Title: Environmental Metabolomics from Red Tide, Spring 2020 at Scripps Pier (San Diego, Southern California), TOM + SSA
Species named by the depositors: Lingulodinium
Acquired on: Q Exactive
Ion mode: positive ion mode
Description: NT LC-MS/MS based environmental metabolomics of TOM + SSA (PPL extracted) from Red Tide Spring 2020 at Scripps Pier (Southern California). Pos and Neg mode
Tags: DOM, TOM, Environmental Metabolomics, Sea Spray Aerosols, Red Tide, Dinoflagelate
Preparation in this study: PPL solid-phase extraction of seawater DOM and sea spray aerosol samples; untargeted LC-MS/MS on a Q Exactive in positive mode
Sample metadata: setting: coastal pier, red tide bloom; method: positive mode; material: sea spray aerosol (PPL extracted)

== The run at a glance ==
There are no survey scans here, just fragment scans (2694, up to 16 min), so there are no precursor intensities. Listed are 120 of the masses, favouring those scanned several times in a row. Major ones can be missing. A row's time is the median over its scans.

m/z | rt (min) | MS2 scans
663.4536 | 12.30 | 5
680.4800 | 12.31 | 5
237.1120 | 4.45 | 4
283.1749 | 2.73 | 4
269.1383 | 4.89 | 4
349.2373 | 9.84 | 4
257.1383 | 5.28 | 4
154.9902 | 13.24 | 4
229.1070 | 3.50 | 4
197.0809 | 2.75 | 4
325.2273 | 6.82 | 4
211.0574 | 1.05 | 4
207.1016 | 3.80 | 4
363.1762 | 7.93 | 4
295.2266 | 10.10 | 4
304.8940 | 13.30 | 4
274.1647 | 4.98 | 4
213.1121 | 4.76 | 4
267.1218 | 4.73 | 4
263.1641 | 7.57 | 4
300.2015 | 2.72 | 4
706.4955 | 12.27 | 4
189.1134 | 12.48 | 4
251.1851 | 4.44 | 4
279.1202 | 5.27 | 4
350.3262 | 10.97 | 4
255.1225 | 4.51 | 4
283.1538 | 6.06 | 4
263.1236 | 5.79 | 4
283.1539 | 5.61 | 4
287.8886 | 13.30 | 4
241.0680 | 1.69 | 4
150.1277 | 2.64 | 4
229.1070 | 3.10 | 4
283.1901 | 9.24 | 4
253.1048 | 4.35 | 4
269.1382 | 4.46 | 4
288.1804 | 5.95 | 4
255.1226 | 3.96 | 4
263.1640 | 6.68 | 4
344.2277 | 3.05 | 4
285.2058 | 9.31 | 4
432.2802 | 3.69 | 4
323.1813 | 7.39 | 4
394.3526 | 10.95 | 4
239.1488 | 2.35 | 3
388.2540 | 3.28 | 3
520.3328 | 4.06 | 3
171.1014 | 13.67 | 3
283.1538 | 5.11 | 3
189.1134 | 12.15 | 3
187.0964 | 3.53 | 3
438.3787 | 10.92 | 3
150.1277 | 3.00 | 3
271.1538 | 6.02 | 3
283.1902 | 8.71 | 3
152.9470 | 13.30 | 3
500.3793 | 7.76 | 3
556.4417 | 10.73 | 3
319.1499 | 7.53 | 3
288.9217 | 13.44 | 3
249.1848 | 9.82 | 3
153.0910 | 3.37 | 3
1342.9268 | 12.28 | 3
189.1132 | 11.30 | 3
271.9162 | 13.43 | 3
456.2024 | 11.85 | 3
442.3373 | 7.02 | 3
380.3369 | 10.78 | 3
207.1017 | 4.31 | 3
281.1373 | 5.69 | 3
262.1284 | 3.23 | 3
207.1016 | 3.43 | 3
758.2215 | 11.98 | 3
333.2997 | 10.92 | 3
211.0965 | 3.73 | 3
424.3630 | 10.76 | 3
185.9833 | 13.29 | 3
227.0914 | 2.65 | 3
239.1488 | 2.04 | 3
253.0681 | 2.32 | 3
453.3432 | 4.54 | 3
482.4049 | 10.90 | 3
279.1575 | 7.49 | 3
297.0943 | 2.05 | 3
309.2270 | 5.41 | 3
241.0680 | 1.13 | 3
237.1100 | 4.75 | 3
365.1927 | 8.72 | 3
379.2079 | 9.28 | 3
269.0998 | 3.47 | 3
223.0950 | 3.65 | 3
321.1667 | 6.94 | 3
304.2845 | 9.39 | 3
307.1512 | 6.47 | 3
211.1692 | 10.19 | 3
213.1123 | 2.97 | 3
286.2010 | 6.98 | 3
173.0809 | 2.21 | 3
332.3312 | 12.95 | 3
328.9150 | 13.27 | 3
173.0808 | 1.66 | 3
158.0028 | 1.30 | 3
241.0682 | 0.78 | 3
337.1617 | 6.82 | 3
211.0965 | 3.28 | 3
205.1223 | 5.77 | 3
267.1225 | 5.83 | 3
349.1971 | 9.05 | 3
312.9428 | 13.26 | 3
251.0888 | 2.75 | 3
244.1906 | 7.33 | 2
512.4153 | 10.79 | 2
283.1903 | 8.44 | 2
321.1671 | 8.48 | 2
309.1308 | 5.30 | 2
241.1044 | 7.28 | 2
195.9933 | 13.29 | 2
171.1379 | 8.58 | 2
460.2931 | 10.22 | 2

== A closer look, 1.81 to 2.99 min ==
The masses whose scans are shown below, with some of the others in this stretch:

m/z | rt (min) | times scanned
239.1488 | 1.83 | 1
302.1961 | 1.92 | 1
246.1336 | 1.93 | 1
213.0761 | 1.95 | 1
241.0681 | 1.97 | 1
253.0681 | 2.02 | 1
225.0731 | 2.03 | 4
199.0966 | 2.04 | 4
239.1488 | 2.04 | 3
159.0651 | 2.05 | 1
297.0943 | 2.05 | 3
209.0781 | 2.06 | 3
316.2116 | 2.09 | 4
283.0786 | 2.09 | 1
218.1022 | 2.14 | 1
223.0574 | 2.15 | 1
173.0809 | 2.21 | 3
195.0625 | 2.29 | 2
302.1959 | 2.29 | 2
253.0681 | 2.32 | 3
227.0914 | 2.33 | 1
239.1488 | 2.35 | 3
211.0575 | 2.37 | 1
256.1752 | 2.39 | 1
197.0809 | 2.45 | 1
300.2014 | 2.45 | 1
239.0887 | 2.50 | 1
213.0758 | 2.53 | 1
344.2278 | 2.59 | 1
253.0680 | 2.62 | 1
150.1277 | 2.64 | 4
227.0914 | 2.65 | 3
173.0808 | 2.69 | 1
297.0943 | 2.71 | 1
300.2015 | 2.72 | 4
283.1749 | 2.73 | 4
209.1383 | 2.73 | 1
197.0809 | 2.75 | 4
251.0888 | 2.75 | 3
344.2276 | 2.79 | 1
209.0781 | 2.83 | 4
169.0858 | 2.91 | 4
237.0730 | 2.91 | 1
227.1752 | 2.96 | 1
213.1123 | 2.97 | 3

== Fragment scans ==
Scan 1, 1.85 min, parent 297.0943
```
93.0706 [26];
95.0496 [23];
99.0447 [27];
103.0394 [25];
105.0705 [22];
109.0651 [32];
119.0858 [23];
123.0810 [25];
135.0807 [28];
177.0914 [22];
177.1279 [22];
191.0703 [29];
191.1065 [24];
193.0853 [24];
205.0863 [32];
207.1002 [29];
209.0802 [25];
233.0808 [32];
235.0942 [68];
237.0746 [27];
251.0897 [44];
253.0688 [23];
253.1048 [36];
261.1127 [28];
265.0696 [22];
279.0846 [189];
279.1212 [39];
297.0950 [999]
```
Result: Likely formula C12H18O7 ([M+Na]+, ion C12H18NaO7+).
Peaks: 93.0706: C7H9+ | 95.0496: C6H7O+ | 99.0447: C5H7O2+ | 103.0394: C4H7O3+ | 105.0705: C8H9+ | 109.0651: C7H9O+ | 119.0858: C9H11+ | 177.0914: C11H13O2+ | 191.0703: C11H11O3+ | 205.0863: C12H13O3+ | 207.1002: C10H16NaO3+ (loss of C2H2O4) | 235.0942: C11H16NaO4+ (loss of CH2O3) | 237.0746: C10H14NaO5+ (loss of C2H4O2) | 251.0897: C11H16NaO5+ (loss of CH2O2) | 253.0688: C10H14NaO6+ (loss of C2H4O) | 253.1048: C11H18NaO5+ (loss of CO2) | 265.0696: C11H14NaO6+ (loss of CH4O) | 279.0846: C12H16NaO6+ (loss of H2O) | 297.0950: C12H18NaO7+ (precursor)

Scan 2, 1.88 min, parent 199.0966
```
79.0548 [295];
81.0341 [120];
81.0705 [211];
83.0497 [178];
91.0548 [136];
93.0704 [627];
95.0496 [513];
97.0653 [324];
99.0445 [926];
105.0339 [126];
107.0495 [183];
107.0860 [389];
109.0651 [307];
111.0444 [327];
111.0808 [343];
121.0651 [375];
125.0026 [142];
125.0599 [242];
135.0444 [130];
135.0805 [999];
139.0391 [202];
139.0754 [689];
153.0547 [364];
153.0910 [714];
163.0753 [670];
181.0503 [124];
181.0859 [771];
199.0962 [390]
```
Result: Likely formula C10H14O4 ([M+H]+, ion C10H15O4+).
Peaks: 79.0548: C6H7+ | 81.0341: C5H5O+ | 81.0705: C6H9+ | 83.0497: C5H7O+ | 91.0548: C7H7+ | 93.0704: C7H9+ | 95.0496: C6H7O+ | 97.0653: C6H9O+ | 99.0445: C5H7O2+ | 105.0339: C7H5O+ | 107.0495: C7H7O+ (loss of C3H8O3) | 107.0860: C8H11+ (loss of C2H4O4) | 109.0651: C7H9O+ (loss of C3H6O3) | 111.0444: C6H7O2+ (loss of C4H8O2) | 111.0808: C7H11O+ (loss of C3H4O3) | 121.0651: C8H9O+ (loss of C2H6O3) | 125.0599: C7H9O2+ (loss of C3H6O2) | 135.0444: C8H7O2+ | 139.0391: C7H7O3+ (loss of C3H8O) | 139.0754: C8H11O2+ (loss of C2H4O2) | 153.0547: C8H9O3+ (loss of C2H6O) | 153.0910: C9H13O2+ (loss of CH2O2) | 163.0753: C10H11O2+ (loss of 2 H2O) | 181.0859: C10H13O3+ (loss of H2O) | 199.0962: C10H15O4+ (precursor)

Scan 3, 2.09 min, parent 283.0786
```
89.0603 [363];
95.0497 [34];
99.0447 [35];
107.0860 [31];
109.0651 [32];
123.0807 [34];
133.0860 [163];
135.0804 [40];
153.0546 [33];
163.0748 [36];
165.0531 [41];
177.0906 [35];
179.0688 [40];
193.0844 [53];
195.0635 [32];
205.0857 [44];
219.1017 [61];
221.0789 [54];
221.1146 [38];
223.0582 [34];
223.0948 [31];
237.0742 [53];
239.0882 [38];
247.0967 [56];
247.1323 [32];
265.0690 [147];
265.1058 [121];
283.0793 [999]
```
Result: Likely formula C11H16O7 ([M+Na]+, ion C11H16NaO7+).
Peaks: 89.0603: C4H9O2+ | 95.0497: C6H7O+ | 99.0447: C5H7O2+ | 107.0860: C8H11+ | 109.0651: C7H9O+ | 153.0546: C8H9O3+ | 163.0748: C10H11O2+ | 165.0531: C7H10NaO3+ | 179.0688: C8H12NaO3+ | 193.0844: C9H14NaO3+ (loss of C2H2O4) | 195.0635: C8H12NaO4+ (loss of C3H4O3) | 221.0789: C10H14NaO4+ (loss of CH2O3) | 223.0582: C9H12NaO5+ (loss of C2H4O2) | 237.0742: C10H14NaO5+ (loss of CH2O2) | 265.0690: C11H14NaO6+ (loss of H2O) | 283.0793: C11H16NaO7+ (precursor)

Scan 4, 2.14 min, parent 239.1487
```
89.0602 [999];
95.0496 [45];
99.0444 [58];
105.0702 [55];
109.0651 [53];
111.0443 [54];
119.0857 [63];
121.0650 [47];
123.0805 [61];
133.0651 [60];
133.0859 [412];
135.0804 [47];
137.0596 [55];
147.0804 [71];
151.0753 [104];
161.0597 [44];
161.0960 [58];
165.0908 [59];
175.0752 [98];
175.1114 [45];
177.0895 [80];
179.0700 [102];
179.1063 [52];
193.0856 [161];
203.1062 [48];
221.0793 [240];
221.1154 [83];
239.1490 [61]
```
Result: [M+H]+ of C10H22O6; best candidate, uncertain: pentaethylene glycol, OCCOCCOCCOCCOCCO.
Possible structures for C10H22O6 [M+H]+ (probability): pentaethylene glycol, OCCOCCOCCOCCOCCO, p=0.51 | not listed, p=0.49
Peaks: 89.0602: C4H9O2+ | 95.0496: C6H7O+ | 99.0444: C5H7O2+ | 105.0702: C8H9+ | 109.0651: C7H9O+ | 111.0443: C6H7O2+ | 119.0857: C9H11+ | 121.0650: C8H9O+ | 137.0596: C8H9O2+ | 151.0753: C9H11O2+ | 239.1490: C10H23O6+ (precursor)

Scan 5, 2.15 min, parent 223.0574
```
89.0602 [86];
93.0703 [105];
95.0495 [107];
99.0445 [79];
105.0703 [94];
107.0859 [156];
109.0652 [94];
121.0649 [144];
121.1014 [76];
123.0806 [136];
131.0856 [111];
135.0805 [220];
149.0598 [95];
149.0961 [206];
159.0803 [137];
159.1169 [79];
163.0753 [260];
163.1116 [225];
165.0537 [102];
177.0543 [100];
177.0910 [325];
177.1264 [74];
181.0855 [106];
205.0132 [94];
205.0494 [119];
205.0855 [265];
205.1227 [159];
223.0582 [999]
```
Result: Likely formula C9H12O5 ([M+Na]+, ion C9H12NaO5+).

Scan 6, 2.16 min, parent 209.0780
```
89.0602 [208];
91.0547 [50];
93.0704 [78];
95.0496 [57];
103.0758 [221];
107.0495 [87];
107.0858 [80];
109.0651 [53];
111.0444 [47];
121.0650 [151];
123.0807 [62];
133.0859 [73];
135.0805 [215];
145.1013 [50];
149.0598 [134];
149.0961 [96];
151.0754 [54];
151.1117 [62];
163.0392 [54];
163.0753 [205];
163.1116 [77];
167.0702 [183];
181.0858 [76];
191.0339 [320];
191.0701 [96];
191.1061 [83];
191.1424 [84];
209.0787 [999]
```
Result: Likely formula C9H14O4 ([M+Na]+, ion C9H14NaO4+). A better scan would help confirm this.
Peaks: 89.0602: C4H9O2+ | 91.0547: C7H7+ | 93.0704: C7H9+ | 95.0496: C6H7O+ | 103.0758: C5H11O2+ | 107.0495: C7H7O+ | 107.0858: C8H11+ | 109.0651: C7H9O+ | 111.0444: C6H7O2+ (loss of C3H7NaO2) | 121.0650: C8H9O+ | 149.0598: C9H9O2+ | 151.0754: C9H11O2+ | 167.0702: C9H11O3+ | 209.0787: C9H14NaO4+ (precursor)

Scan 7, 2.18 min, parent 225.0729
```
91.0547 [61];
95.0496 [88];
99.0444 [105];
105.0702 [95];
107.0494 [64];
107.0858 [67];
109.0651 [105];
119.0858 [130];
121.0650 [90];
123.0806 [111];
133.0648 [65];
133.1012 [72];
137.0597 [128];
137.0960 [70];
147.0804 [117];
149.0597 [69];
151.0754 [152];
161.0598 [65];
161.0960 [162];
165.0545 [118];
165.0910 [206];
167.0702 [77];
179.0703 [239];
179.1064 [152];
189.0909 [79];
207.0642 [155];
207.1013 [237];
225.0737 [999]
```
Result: Ion formula probably C9H14NaO5+.
Peaks: 91.0547: C7H7+ | 95.0496: C6H7O+ | 99.0444: C5H7O2+ | 105.0702: C8H9+ | 107.0494: C7H7O+ | 107.0858: C8H11+ | 109.0651: C7H9O+ | 121.0650: C8H9O+ | 133.0648: C9H9O+ | 137.0597: C8H9O2+ | 149.0597: C9H9O2+ | 151.0754: C9H11O2+ | 165.0545: C9H9O3+ | 167.0702: C9H11O3+ | 225.0737: C9H14NaO5+ (precursor)

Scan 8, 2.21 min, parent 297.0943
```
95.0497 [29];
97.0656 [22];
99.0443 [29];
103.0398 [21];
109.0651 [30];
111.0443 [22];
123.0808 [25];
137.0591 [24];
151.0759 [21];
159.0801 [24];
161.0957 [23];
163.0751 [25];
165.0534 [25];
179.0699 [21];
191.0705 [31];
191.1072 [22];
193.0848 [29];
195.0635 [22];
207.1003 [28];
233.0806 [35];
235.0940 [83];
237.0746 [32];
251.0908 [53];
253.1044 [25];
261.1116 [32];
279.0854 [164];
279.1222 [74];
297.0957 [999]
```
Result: Likely formula C12H18O7 ([M+Na]+, ion C12H18NaO7+).
Peaks: 95.0497: C6H7O+ | 97.0656: C6H9O+ | 99.0443: C5H7O2+ | 103.0398: C4H7O3+ | 109.0651: C7H9O+ | 111.0443: C6H7O2+ | 137.0591: C8H9O2+ | 151.0759: C9H11O2+ | 159.0801: C11H11O+ | 161.0957: C11H13O+ | 163.0751: C10H11O2+ | 165.0534: C7H10NaO3+ | 179.0699: C10H11O3+ | 191.0705: C11H11O3+ | 193.0848: C9H14NaO3+ | 195.0635: C8H12NaO4+ | 207.1003: C10H16NaO3+ (loss of C2H2O4) | 235.0940: C11H16NaO4+ (loss of CH2O3) | 237.0746: C10H14NaO5+ (loss of C2H4O2) | 253.1044: C11H18NaO5+ (loss of CO2) | 297.0957: C12H18NaO7+ (precursor)

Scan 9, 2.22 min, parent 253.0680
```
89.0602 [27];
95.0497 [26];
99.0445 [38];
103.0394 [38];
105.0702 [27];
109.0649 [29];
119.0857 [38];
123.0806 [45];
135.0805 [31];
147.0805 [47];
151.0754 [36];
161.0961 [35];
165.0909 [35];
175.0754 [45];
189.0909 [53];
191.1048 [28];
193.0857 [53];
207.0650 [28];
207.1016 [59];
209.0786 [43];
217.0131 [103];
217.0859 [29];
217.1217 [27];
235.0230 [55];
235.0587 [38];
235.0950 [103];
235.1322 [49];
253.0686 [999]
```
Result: The ion is C10H14NaO6+. Another ion of the same compound would help confirm this.
Peaks: 89.0602: C4H9O2+ | 95.0497: C6H7O+ | 99.0445: C5H7O2+ | 103.0394: C4H7O3+ | 105.0702: C8H9+ | 109.0649: C7H9O+ | 151.0754: C9H11O2+ | 209.0786: C9H14NaO4+ (loss of CO2) | 235.0587: C10H12NaO5+ (loss of H2O) | 253.0686: C10H14NaO6+ (precursor)

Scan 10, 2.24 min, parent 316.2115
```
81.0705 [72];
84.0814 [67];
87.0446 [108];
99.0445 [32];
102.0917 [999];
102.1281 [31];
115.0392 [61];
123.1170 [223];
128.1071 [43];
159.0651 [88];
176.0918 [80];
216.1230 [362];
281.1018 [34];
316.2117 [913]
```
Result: [M+H]+ of C16H29NO5; best candidate, uncertain: COC(=O)CCC(=O)OCCN1C(C)(C)CC(O)CC1(C)C. Likely class: Fatty Acyls.
Possible structures for C16H29NO5 [M+H]+ (probability): COC(=O)CCC(=O)OCCN1C(C)(C)CC(O)CC1(C)C, p=0.61 | C=C(CC(=O)OC)OOCCN1C(C)(C)CC(O)CC1(C)C, p=0.07 | COC(=O)CCC(=O)OCCN1C(C)(C)CCC(O)C1(C)C, p=0.05 | not listed, p=0.27
Peaks: 81.0705: C6H9+ | 84.0814: C5H10N+ | 87.0446: C4H7O2+ | 102.0917: C5H12NO+ | 115.0392: C5H7O3+ | 123.1170: C9H15+ | 128.1071: C7H14NO+ | 159.0651: C7H11O4+ | 176.0918: C7H14NO4+ | 216.1230: C10H18NO4+ | 316.2117: C16H30NO5+ (precursor)

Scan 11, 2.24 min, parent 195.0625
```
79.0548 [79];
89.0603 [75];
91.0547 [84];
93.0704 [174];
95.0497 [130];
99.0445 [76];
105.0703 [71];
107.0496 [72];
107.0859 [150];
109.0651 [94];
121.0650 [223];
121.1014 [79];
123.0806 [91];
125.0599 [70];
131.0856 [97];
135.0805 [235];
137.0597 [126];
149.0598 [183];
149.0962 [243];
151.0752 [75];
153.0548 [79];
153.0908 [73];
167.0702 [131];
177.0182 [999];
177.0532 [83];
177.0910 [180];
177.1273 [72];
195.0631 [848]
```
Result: Ion formula probably C8H12NaO4+.

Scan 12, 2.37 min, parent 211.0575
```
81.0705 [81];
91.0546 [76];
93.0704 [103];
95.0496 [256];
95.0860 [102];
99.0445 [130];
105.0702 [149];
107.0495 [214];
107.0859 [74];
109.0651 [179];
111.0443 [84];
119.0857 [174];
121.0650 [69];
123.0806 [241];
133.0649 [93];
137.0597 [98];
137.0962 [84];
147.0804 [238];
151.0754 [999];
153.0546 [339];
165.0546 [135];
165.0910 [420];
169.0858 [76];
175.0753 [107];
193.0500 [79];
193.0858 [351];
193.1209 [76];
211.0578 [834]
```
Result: Small ions: 111.0443 C6H7O2+, 109.0651 C7H9O+, 99.0445 C5H7O2+, 95.0496 C6H7O+, 81.0705 C6H9+.

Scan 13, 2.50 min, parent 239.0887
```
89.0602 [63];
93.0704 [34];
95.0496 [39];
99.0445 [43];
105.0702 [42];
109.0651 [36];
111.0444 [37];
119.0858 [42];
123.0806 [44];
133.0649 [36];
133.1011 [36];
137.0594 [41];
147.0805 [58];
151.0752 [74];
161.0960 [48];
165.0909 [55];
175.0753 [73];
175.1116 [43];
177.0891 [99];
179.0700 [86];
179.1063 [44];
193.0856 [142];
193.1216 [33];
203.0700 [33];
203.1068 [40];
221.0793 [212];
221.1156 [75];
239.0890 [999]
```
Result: Likely formula C10H16O5 ([M+Na]+, ion C10H16NaO5+).
Peaks: 89.0602: C4H9O2+ | 93.0704: C7H9+ | 95.0496: C6H7O+ | 99.0445: C5H7O2+ | 105.0702: C8H9+ | 109.0651: C7H9O+ | 111.0444: C6H7O2+ | 119.0858: C9H11+ | 133.0649: C9H9O+ | 137.0594: C8H9O2+ | 147.0805: C10H11O+ | 151.0752: C9H11O2+ | 165.0909: C10H13O2+ | 177.0891: C9H14NaO2+ (loss of CH2O3) | 179.0700: C10H11O3+ | 221.0793: C10H14NaO4+ (loss of H2O) | 239.0890: C10H16NaO5+ (precursor)

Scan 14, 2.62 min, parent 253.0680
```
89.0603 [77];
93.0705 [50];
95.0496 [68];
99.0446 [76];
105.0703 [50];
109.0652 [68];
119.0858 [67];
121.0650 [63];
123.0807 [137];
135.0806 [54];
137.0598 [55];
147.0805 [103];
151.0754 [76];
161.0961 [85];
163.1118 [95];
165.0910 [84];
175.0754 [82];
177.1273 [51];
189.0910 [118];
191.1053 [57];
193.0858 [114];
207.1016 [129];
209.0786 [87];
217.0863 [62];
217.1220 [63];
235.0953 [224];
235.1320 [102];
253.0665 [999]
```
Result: Losses from the precursor: CO2 to 209.0786. Small ions: 137.0598 C8H9O2+, 121.0650 C8H9O+, 109.0652 C7H9O+, 99.0446 C5H7O2+, 95.0496 C6H7O+, 93.0705 C7H9+, 89.0603 C4H9O2+.

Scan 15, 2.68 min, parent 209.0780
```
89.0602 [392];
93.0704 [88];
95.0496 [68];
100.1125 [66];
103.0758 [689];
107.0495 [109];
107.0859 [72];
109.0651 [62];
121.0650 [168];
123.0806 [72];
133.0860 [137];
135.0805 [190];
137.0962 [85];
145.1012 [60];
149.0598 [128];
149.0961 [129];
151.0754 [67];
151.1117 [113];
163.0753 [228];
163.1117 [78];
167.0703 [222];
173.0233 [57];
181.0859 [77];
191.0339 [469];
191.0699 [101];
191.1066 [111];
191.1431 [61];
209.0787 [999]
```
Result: Likely formula C9H14O4 ([M+Na]+, ion C9H14NaO4+). A better scan would help confirm this.
Peaks: 89.0602: C4H9O2+ | 93.0704: C7H9+ | 95.0496: C6H7O+ | 103.0758: C5H11O2+ | 107.0495: C7H7O+ | 107.0859: C8H11+ | 109.0651: C7H9O+ | 121.0650: C8H9O+ | 149.0598: C9H9O2+ | 151.0754: C9H11O2+ | 167.0703: C9H11O3+ | 209.0787: C9H14NaO4+ (precursor)

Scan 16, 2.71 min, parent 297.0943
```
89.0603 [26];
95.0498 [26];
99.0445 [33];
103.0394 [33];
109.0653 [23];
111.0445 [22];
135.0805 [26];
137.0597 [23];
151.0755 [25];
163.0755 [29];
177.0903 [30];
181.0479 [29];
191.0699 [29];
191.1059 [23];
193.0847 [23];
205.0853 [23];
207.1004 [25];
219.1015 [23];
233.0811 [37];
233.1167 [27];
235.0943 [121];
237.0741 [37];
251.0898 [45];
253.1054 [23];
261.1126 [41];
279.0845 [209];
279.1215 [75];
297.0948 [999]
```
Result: Likely formula C12H18O7 ([M+Na]+, ion C12H18NaO7+).
Peaks: 89.0603: C4H9O2+ | 95.0498: C6H7O+ | 99.0445: C5H7O2+ | 103.0394: C4H7O3+ | 109.0653: C7H9O+ | 111.0445: C6H7O2+ | 137.0597: C8H9O2+ | 151.0755: C9H11O2+ | 163.0755: C10H11O2+ | 181.0479: C7H10NaO4+ | 191.0699: C11H11O3+ | 193.0847: C9H14NaO3+ | 205.0853: C12H13O3+ | 207.1004: C10H16NaO3+ (loss of C2H2O4) | 235.0943: C11H16NaO4+ (loss of CH2O3) | 237.0741: C10H14NaO5+ (loss of C2H4O2) | 251.0898: C11H16NaO5+ (loss of CH2O2) | 253.1054: C11H18NaO5+ (loss of CO2) | 279.0845: C12H16NaO6+ (loss of H2O) | 297.0948: C12H18NaO7+ (precursor)

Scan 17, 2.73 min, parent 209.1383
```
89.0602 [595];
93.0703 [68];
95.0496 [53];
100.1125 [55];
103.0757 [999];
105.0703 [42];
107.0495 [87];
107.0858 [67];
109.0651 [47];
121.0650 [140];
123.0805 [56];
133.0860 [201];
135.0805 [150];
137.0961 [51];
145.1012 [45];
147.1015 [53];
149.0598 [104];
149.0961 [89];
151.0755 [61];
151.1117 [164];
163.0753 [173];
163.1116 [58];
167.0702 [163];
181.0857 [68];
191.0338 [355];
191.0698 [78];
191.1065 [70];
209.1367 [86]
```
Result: [M+H]+ of C9H20O5; a weak lead is COCCOCCOCCOCCO or something close to it.
Possible structures for C9H20O5 [M+H]+ (probability): COCCOCCOCCOCCO, p=0.42 | not listed, p=0.58
Peaks: 89.0602: C4H9O2+ | 93.0703: C7H9+ | 95.0496: C6H7O+ | 103.0757: C5H11O2+ | 105.0703: C8H9+ | 107.0495: C7H7O+ | 107.0858: C8H11+ | 109.0651: C7H9O+ | 121.0650: C8H9O+ | 147.1015: C7H15O3+ (loss of C2H6O2) | 209.1367: C9H21O5+ (precursor)

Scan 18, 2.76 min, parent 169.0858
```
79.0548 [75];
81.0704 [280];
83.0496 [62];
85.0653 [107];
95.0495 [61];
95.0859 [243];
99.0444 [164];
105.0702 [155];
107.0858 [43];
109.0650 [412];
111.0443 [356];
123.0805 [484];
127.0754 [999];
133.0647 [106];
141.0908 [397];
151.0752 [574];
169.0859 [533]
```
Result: The ion is C9H13O3+. A better scan would help confirm this.
Peaks: 79.0548: C6H7+ (loss of C3H6O3) | 81.0704: C6H9+ (loss of C3H4O3) | 83.0496: C5H7O+ (loss of C4H6O2) | 85.0653: C5H9O+ (loss of C4H4O2) | 95.0495: C6H7O+ (loss of C3H6O2) | 95.0859: C7H11+ (loss of C2H2O3) | 99.0444: C5H7O2+ (loss of C4H6O) | 105.0702: C8H9+ (loss of CH2O2 + H2O) | 107.0858: C8H11+ (loss of CH2O3) | 109.0650: C7H9O+ (loss of C2H4O2) | 111.0443: C6H7O2+ (loss of C3H6O) | 127.0754: C7H11O2+ (loss of C2H2O) | 133.0647: C9H9O+ (loss of 2 H2O) | 141.0908: C8H13O2+ (loss of CO) | 151.0752: C9H11O2+ (loss of H2O) | 169.0859: C9H13O3+ (precursor)

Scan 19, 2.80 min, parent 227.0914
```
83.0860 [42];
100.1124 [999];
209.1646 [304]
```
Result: Ion formula probably C11H15O5+. A better scan would help confirm this. Some main peaks are unassigned, so the spectrum may be mixed.

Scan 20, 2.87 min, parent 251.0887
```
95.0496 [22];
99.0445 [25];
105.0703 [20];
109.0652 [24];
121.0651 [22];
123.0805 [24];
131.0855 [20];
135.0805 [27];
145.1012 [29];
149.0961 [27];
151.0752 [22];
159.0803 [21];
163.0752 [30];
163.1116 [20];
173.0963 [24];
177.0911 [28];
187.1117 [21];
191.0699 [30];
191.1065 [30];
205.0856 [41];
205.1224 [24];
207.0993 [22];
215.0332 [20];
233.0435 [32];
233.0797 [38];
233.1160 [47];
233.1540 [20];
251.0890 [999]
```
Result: Ion formula probably C11H16NaO5+.
Peaks: 95.0496: C6H7O+ | 99.0445: C5H7O2+ | 105.0703: C8H9+ | 109.0652: C7H9O+ | 121.0651: C8H9O+ | 131.0855: C10H11+ | 151.0752: C9H11O2+ | 159.0803: C11H11O+ | 163.0752: C10H11O2+ | 177.0911: C11H13O2+ | 191.0699: C11H11O3+ | 207.0993: C10H16NaO3+ (loss of CO2) | 233.0797: C11H14NaO4+ (loss of H2O) | 251.0890: C11H16NaO5+ (precursor)

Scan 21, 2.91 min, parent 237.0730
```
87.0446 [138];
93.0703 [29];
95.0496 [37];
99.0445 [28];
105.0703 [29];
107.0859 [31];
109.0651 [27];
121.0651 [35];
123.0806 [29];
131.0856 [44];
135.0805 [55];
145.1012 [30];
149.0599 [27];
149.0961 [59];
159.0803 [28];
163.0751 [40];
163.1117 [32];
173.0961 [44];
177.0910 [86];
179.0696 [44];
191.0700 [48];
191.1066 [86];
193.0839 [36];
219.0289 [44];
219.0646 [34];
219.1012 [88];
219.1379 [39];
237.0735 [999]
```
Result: Likely formula C10H14O5 ([M+Na]+, ion C10H14NaO5+).
Peaks: 87.0446: C4H7O2+ | 93.0703: C7H9+ | 95.0496: C6H7O+ | 99.0445: C5H7O2+ | 105.0703: C8H9+ | 107.0859: C8H11+ | 109.0651: C7H9O+ | 121.0651: C8H9O+ | 149.0599: C9H9O2+ | 163.0751: C10H11O2+ | 193.0839: C9H14NaO3+ (loss of CO2) | 237.0735: C10H14NaO5+ (precursor)

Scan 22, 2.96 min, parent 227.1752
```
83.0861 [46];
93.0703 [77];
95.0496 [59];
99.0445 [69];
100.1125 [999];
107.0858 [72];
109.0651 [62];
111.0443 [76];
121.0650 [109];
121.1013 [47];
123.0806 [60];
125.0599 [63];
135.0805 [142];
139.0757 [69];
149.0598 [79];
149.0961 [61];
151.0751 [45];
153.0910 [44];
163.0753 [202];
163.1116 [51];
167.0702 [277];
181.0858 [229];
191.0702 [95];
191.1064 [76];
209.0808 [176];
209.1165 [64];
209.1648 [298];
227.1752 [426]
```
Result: Ion formula probably C12H23N2O2+.
Peaks: 83.0861: C6H11+ | 93.0703: C7H9+ | 95.0496: C6H7O+ | 99.0445: C5H7O2+ | 100.1125: C6H14N+ | 107.0858: C8H11+ | 109.0651: C7H9O+ | 111.0443: C6H7O2+ | 121.0650: C8H9O+ | 125.0599: C7H9O2+ | 139.0757: C8H11O2+ (loss of C4H12N2) | 153.0910: C9H13O2+ (loss of C3H10N2) | 163.1116: C11H15O+ | 209.1648: C12H21N2O+ (loss of H2O) | 227.1752: C12H23N2O2+ (precursor)

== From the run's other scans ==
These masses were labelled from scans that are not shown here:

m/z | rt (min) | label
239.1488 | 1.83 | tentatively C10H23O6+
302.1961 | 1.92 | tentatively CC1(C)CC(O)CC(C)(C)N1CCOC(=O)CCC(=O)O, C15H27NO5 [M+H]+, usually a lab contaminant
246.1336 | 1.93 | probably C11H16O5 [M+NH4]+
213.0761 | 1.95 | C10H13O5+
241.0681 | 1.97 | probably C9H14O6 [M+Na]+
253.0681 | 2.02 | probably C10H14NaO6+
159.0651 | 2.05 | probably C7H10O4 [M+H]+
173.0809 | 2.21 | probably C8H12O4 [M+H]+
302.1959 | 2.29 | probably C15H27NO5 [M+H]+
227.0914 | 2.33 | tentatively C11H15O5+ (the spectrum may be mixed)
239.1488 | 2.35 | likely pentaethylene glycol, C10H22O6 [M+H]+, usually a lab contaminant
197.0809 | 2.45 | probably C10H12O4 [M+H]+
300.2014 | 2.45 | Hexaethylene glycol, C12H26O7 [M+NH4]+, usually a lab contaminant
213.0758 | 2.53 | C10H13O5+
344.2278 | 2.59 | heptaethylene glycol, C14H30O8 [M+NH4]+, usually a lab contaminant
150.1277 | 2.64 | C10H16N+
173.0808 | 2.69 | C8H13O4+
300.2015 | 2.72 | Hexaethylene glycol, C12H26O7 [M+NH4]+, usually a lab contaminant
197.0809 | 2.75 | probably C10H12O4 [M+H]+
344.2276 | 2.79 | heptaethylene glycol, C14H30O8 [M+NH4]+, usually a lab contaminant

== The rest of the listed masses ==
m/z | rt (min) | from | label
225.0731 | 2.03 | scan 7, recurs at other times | tentatively C9H14NaO5+ (perhaps background, or a peak's tail)
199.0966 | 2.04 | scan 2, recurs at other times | probably C10H14O4 [M+H]+ (perhaps background, or a peak's tail)
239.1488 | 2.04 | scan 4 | tentatively pentaethylene glycol, C10H22O6 [M+H]+, usually a lab contaminant
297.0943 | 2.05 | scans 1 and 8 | probably C12H18O7 [M+Na]+
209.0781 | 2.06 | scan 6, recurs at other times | probably C9H14O4 [M+Na]+ (perhaps background, or a peak's tail)
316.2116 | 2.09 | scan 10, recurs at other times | tentatively COC(=O)CCC(=O)OCCN1C(C)(C)CC(O)CC1(C)C, C16H29NO5 [M+H]+, usually a lab contaminant (perhaps background, or a peak's tail)
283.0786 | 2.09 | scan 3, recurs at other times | probably C11H16O7 [M+Na]+ (perhaps background, or a peak's tail)
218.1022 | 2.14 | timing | probably [M+NH4]+ of the molecule that gives 223.0574 (C9H12O5)
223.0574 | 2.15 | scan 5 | probably C9H12O5 [M+Na]+
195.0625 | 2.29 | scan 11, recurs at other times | tentatively C8H12NaO4+ (perhaps background, or a peak's tail)
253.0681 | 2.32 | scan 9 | probably C10H14NaO6+
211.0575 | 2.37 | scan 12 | unlabelled
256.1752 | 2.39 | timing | probably [M+NH4]+ of the molecule that gives 239.1488 (likely pentaethylene glycol), usually a lab contaminant
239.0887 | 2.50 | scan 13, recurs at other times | probably C10H16O5 [M+Na]+ (perhaps background, or a peak's tail)
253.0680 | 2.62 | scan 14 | unlabelled
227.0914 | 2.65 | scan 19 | tentatively C11H15O5+ (the spectrum may be mixed)
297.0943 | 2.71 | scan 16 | probably C12H18O7 [M+Na]+
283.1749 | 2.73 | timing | probably [M+H]+ of the molecule that gives 300.2015 (Hexaethylene glycol), usually a lab contaminant
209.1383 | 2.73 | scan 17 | tentatively COCCOCCOCCOCCO or an isomer, C9H20O5 [M+H]+, usually a lab contaminant
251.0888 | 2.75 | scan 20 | tentatively C11H16NaO5+
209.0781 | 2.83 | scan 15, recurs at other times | probably C9H14O4 [M+Na]+ (perhaps background, or a peak's tail)
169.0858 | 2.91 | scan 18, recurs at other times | probably C9H13O3+ (perhaps background, or a peak's tail)
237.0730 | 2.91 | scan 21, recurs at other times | probably C10H14O5 [M+Na]+ (perhaps background, or a peak's tail)
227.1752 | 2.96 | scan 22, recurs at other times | tentatively C12H23N2O2+ (perhaps background, or a peak's tail)
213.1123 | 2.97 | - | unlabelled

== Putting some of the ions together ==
- At 2.15 min, 2 masses probably come from one molecule, C9H12O5: 223.0574 [M+Na]+ and 218.1022 [M+NH4]+.
- At 2.35 min, 2 masses probably come from one molecule, likely pentaethylene glycol (C10H22O6), usually a lab contaminant: 239.1488 [M+H]+ and 256.1752 [M+NH4]+.
- At 2.72 min, 2 masses probably come from one molecule, Hexaethylene glycol (C12H26O7), usually a lab contaminant: 300.2015 [M+NH4]+ and 283.1749 [M+H]+.